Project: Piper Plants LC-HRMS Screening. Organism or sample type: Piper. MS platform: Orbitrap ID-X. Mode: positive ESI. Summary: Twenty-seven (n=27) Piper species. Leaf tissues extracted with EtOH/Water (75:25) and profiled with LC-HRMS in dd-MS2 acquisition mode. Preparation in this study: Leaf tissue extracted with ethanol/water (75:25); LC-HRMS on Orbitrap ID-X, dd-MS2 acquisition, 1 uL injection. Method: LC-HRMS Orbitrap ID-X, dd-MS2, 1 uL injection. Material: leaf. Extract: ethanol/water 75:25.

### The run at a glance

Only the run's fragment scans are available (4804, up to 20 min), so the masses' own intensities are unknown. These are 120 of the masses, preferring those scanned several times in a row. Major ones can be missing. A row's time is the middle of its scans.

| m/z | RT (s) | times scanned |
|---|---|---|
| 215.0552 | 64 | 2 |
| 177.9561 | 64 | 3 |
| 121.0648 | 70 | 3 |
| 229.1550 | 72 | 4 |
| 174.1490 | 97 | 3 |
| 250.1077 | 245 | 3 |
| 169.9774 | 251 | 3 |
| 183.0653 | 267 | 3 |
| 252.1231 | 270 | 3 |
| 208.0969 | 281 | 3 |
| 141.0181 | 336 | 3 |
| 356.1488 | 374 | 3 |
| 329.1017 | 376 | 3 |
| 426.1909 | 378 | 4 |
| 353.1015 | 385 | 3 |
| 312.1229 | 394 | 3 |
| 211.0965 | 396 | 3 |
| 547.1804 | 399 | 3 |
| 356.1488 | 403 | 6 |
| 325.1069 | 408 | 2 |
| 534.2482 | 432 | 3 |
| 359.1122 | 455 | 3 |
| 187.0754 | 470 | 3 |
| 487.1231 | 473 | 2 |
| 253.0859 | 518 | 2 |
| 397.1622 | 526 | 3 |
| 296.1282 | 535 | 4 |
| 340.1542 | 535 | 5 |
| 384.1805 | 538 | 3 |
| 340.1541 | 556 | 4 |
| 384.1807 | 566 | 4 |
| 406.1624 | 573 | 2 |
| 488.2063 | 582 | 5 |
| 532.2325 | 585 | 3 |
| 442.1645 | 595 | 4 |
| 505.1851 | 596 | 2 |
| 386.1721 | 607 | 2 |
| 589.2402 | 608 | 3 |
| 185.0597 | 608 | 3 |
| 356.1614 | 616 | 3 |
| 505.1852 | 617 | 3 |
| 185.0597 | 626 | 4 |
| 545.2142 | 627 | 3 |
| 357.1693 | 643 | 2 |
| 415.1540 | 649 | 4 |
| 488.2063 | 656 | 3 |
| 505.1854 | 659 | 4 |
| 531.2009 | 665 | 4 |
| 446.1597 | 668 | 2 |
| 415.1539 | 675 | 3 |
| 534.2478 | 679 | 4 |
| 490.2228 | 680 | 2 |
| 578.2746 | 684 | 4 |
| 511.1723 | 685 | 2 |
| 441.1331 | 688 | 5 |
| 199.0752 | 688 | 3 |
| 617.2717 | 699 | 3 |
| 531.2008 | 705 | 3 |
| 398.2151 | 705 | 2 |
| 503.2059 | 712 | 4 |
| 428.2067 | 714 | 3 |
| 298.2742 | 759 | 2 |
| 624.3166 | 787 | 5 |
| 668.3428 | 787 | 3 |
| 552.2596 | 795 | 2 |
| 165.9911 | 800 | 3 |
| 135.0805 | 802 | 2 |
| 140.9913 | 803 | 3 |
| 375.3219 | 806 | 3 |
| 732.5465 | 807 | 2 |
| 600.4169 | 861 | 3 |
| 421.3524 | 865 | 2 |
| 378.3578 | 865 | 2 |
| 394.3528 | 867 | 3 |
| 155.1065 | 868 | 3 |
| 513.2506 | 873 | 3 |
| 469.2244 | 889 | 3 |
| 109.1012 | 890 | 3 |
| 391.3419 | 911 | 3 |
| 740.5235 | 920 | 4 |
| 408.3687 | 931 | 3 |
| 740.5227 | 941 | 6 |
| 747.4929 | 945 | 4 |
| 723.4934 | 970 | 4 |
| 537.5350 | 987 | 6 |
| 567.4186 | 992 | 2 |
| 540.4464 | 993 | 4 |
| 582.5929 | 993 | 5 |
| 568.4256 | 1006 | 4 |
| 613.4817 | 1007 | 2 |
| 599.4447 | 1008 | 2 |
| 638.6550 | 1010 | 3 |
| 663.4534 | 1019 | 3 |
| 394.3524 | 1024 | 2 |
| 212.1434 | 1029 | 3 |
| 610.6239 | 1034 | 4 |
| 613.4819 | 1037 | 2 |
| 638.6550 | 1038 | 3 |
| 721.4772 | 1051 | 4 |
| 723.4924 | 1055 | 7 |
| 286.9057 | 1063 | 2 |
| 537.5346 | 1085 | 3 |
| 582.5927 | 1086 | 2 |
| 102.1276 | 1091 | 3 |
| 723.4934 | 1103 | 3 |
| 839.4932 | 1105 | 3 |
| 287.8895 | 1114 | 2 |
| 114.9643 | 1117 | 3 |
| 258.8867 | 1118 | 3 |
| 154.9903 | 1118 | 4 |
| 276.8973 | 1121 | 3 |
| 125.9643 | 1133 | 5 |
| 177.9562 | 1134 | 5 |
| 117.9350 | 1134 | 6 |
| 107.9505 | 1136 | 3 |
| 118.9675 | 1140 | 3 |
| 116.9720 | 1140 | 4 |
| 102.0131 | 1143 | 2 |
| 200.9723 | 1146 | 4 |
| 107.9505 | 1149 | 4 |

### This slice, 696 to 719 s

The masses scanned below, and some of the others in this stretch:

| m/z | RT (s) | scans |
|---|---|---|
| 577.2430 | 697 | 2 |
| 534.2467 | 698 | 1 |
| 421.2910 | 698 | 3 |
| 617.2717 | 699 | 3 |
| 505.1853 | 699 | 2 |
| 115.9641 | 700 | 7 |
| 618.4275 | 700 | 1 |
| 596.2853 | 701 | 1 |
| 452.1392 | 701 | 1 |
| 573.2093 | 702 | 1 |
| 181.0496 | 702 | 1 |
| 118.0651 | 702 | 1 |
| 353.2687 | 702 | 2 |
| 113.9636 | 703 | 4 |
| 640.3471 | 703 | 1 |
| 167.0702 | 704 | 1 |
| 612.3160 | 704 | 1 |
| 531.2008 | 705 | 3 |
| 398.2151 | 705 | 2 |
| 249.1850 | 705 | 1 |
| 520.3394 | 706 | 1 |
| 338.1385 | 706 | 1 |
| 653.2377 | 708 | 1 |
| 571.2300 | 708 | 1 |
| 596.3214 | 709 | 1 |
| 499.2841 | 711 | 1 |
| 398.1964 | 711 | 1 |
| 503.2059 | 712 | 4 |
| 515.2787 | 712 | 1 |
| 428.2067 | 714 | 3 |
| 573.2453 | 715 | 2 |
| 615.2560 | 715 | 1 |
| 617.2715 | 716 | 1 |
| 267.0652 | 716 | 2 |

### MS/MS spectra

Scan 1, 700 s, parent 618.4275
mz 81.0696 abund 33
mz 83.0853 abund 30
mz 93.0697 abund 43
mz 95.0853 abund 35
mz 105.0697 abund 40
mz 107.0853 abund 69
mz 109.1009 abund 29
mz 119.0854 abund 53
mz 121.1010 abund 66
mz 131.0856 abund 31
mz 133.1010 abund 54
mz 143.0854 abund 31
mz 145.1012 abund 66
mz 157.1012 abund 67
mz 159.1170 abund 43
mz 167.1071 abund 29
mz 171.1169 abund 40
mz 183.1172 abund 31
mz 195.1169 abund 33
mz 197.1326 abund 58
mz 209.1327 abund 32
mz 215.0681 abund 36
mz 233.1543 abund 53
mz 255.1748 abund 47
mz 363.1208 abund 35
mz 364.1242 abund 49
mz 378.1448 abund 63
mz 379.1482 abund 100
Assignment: Small ions: 157.1012 C12H13+, 145.1012 C11H13+, 133.1010 C10H13+, 121.1010 C9H13+, 107.0853 C8H11+. No confident formula. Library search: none.

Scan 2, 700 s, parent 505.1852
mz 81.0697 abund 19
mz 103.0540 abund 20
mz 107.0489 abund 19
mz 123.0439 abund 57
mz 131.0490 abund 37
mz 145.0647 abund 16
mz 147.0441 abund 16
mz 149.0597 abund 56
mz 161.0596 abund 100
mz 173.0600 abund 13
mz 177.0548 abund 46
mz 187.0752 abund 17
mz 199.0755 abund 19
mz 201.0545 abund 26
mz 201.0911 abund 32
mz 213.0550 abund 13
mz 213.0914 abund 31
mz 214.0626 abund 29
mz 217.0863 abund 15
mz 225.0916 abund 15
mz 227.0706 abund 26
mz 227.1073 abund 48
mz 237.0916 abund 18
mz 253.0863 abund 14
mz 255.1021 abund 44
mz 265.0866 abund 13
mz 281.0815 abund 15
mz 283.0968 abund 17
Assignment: Fragments: 161.0596 C10H9O2+, 123.0439 C7H7O2+. Tentative composition C29H29O8+.

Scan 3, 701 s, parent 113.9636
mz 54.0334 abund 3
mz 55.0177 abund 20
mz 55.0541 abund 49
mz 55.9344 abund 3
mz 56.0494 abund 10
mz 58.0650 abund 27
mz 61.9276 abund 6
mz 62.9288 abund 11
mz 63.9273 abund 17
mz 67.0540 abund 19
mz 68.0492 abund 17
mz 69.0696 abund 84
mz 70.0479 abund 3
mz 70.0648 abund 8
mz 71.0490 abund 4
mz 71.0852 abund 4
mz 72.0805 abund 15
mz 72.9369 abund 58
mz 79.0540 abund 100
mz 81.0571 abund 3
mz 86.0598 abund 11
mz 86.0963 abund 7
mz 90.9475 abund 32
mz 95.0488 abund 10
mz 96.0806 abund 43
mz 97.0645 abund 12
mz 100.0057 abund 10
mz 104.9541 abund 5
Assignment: No confident formula. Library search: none.

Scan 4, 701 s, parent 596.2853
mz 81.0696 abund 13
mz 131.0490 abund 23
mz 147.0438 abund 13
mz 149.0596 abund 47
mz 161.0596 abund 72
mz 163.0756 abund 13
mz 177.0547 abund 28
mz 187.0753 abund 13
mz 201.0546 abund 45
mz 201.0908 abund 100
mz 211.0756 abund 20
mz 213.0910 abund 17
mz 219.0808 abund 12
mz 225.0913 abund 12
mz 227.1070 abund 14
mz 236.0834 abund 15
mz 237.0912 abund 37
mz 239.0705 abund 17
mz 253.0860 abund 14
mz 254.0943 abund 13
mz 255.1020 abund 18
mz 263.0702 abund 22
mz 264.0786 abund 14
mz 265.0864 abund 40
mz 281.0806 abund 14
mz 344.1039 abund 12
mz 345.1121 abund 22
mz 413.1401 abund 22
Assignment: Small ions: 81.0696 C6H9+. No confident formula. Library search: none.

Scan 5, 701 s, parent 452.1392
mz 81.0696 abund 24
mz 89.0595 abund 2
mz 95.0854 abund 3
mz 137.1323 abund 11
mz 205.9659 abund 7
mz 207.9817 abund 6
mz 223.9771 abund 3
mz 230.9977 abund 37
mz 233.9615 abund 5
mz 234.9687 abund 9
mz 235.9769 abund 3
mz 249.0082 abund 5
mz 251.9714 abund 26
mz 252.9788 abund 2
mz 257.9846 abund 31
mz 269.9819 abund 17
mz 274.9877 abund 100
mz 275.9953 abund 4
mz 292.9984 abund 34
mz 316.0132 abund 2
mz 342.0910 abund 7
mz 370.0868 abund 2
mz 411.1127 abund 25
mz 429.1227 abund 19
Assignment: Small ions: 137.1323 C10H17+, 81.0696 C6H9+. No confident formula. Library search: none.

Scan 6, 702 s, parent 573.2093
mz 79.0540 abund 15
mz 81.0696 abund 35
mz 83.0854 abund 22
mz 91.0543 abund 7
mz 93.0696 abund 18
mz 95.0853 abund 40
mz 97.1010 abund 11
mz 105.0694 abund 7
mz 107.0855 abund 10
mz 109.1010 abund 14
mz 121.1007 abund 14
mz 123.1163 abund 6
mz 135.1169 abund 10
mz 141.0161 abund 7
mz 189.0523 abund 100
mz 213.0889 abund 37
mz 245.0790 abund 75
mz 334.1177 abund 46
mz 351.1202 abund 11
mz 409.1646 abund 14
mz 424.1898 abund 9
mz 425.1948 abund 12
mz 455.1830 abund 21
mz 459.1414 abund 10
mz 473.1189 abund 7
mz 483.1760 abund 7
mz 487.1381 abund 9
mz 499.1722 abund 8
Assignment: Small ions: 95.0853 C7H11+, 93.0696 C7H9+, 83.0854 C6H11+, 81.0696 C6H9+, 79.0540 C6H7+. No confident formula. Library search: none.

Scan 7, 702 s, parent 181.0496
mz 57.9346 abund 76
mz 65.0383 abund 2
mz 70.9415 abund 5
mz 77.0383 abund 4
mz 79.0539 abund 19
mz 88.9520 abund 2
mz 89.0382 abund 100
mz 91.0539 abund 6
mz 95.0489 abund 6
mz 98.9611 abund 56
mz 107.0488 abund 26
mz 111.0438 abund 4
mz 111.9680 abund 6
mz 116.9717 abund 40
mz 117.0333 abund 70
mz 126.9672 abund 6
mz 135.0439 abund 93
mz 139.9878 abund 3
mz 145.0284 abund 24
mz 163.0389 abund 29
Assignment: Mass differences fit H2O to 163.0389, CH2O2 to 135.0439, CH2O2 + H2O to 117.0333, C2H2O3 to 107.0488. Assigned ions: 163.0389 C9H7O3+, 145.0284 C9H5O2+, 135.0439 C8H7O2+, 117.0333 C8H5O+, 107.0488 C7H7O+, 89.0382 C7H5+. Tentatively Caffeic acid, O=C(O)C=Cc1ccc(O)c(O)c1 (C9H8O4, [M+H]+). Likely class: Cinnamic acids and derivatives.
Candidates for C9H8O4 [M+H]+, with the chance of each: Caffeic acid, O=C(O)C=Cc1ccc(O)c(O)c1 0.53; something else 0.47

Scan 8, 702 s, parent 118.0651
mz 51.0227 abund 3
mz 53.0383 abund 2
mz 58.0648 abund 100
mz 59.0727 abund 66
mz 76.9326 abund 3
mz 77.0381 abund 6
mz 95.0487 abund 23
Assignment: Composition C8H8N+; not identified further.

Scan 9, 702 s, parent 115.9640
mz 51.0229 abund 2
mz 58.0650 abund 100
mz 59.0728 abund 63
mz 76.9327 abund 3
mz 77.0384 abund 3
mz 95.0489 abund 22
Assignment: No confident formula. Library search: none.

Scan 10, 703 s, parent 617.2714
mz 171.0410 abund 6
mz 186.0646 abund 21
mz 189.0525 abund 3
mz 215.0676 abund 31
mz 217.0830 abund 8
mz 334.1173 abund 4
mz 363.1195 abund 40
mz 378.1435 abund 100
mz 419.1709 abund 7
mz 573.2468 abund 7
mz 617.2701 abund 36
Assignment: Peaks explained: 363.1195 C20H20NaO5+, 217.0830 C11H14NaO3+, 215.0676 C11H12NaO3+, 171.0410 C9H8NaO2+. Ion C34H42NaO9+, likely [M+Na]+ of C34H42O9; structure open.

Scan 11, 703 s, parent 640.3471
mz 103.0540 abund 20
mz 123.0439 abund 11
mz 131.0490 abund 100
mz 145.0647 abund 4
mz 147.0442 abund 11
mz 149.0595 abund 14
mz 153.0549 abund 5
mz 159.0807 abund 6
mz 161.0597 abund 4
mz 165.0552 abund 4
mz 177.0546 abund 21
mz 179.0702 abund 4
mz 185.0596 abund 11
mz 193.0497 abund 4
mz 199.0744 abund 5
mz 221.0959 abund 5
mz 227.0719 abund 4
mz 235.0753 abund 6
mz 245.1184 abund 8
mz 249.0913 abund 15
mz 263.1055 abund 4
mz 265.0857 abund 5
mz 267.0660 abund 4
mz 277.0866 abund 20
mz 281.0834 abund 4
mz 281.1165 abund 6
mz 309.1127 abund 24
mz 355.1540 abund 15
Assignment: Small ions: 123.0439 C7H7O2+, 103.0540 C8H7+. No confident formula. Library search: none.

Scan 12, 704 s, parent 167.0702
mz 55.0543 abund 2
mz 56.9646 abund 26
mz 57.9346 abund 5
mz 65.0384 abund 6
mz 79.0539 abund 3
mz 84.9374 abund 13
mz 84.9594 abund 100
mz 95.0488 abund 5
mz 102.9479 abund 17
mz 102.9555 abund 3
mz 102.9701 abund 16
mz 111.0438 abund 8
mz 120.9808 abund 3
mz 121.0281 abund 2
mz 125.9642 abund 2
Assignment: Tentative composition C9H11O3+. The call may need more than this one scan. Much of the strong signal is not assigned to this ion.

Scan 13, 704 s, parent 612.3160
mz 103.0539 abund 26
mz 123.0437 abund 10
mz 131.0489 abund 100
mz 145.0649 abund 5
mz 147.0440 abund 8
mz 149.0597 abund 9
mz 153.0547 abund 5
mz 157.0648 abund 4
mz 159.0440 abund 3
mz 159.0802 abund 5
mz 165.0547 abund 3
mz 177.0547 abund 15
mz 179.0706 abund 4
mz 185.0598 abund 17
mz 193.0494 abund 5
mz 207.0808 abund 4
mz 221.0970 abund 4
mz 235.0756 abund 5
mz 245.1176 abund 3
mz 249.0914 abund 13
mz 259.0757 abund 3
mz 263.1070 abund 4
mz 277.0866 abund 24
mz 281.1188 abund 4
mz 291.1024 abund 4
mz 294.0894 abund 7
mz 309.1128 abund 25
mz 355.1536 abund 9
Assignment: Elutes with scan 10, and together they fit one molecule, C34H42O9, as [M+Na]+ there and [M+NH4]+ here. That would make the ion C34H46NO9+.

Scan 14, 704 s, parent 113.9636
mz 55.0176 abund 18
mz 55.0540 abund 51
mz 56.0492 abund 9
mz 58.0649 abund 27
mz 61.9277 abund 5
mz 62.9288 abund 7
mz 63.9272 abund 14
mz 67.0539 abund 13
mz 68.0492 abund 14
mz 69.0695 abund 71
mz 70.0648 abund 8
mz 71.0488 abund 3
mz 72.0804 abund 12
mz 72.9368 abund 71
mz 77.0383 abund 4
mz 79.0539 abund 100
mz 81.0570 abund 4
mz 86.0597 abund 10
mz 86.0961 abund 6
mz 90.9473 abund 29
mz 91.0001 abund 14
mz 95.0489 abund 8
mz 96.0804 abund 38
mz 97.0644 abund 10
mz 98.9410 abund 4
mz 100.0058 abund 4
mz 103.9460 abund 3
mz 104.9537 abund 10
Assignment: No confident formula. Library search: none.

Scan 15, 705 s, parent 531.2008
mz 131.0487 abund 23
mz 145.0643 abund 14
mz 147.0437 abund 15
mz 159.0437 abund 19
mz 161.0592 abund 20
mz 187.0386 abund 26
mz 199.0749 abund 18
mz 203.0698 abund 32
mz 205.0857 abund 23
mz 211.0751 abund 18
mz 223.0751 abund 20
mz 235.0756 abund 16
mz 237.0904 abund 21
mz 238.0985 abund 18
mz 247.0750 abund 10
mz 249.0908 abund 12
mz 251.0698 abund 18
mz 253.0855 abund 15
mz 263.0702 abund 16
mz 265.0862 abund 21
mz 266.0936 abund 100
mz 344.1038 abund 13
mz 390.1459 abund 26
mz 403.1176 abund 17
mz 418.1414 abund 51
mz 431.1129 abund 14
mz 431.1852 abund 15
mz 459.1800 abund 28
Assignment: Tentative formulas, best first: C31H31O8+ 0.75. Assuming C31H31O8+: peaks explained: 459.1800 C28H27O6+, 203.0698 C12H11O3+, 187.0386 C11H7O3+. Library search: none.

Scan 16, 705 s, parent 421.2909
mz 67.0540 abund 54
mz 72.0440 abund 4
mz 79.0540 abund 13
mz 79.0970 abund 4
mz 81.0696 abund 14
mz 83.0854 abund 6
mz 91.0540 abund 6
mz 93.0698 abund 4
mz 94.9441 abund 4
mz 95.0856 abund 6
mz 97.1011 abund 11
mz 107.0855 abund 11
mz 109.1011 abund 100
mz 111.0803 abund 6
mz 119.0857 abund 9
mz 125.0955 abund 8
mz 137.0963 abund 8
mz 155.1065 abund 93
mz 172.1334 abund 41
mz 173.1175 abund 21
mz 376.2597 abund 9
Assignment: Small ions: 155.1065 C9H15O2+, 109.1011 C8H13+, 81.0696 C6H9+, 79.0540 C6H7+, 67.0540 C5H7+. Tentative formulas, best first: C20H41N2O7+ 0.40. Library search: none.

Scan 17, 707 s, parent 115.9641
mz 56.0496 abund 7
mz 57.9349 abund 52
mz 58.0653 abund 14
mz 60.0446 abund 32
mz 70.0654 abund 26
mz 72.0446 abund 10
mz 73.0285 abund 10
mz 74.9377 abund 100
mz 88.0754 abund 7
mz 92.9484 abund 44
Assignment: Probably not a sample metabolite as such: nickel adduct ion, NiC2H4NO+.

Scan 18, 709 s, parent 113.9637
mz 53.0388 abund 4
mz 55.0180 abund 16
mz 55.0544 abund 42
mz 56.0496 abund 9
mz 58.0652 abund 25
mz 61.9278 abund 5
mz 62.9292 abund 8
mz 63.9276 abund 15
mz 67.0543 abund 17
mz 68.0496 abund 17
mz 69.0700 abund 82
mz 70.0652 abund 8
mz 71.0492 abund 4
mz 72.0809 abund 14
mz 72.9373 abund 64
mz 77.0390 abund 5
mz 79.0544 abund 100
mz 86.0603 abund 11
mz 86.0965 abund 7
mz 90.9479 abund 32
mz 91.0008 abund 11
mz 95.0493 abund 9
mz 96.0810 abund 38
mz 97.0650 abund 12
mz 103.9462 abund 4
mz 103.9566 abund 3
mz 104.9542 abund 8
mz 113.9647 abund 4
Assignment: No confident formula. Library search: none.

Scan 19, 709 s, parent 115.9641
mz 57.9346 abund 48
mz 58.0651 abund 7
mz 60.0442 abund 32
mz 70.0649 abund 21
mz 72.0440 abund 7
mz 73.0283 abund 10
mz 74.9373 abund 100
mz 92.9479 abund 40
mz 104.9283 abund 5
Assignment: Probably not a sample metabolite as such: nickel adduct ion, NiC2H4NO+.

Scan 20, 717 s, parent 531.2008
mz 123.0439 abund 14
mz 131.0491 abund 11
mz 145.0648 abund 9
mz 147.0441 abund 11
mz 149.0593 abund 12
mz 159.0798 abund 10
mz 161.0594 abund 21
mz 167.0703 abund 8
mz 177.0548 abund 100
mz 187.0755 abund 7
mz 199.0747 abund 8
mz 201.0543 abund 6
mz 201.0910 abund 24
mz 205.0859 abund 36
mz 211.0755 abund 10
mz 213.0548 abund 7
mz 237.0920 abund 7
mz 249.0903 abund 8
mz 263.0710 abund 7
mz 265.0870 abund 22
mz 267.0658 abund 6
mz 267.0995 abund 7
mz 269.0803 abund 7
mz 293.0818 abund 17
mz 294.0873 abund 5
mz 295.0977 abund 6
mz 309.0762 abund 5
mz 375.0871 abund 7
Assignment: Peaks explained: 205.0859 C12H13O3+, 201.0910 C13H13O2+, 177.0548 C10H9O3+, 161.0594 C10H9O2+. Tentative composition C31H31O8+.

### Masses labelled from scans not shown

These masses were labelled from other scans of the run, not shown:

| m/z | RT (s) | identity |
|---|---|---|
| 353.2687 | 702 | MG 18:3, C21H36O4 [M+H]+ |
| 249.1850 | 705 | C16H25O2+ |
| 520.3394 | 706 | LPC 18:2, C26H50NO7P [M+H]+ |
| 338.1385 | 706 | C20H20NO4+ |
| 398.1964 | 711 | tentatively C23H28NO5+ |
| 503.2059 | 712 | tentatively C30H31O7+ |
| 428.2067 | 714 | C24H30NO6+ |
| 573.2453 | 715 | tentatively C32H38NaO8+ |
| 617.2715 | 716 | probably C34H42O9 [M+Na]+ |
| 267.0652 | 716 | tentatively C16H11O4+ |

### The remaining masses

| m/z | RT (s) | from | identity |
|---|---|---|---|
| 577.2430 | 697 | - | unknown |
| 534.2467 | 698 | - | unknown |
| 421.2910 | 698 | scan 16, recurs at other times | unknown (perhaps background, or a peak's tail) |
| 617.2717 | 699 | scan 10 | probably C34H42O9 [M+Na]+ |
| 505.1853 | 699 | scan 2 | tentatively C29H29O8+ |
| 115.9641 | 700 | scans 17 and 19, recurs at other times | probably a nickel adduct ion (perhaps background, or a peak's tail) |
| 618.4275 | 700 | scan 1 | unknown |
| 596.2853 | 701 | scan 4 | unknown |
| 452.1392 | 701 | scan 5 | unknown |
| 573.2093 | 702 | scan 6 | unknown |
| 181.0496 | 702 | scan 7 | tentatively Caffeic acid, C9H8O4 [M+H]+ |
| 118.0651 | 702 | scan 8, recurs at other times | probably C8H8N+ (perhaps background, or a peak's tail) |
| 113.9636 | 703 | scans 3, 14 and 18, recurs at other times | unknown (perhaps background, or a peak's tail) |
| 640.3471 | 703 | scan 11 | unknown |
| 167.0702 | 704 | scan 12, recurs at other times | tentatively C9H11O3+ (the spectrum may be mixed) (perhaps background, or a peak's tail) |
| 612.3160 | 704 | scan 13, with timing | probably [M+NH4]+ of the molecule that gives 617.2717 (C34H42O9) |
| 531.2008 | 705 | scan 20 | tentatively C31H31O8+ |
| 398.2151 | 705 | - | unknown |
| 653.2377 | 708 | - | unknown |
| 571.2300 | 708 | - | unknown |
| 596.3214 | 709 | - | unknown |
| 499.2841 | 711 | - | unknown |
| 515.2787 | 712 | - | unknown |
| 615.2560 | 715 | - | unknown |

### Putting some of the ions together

- At 699 s, 2 masses probably come from one molecule, C34H42O9: 617.2717 [M+Na]+ and 612.3160 [M+NH4]+.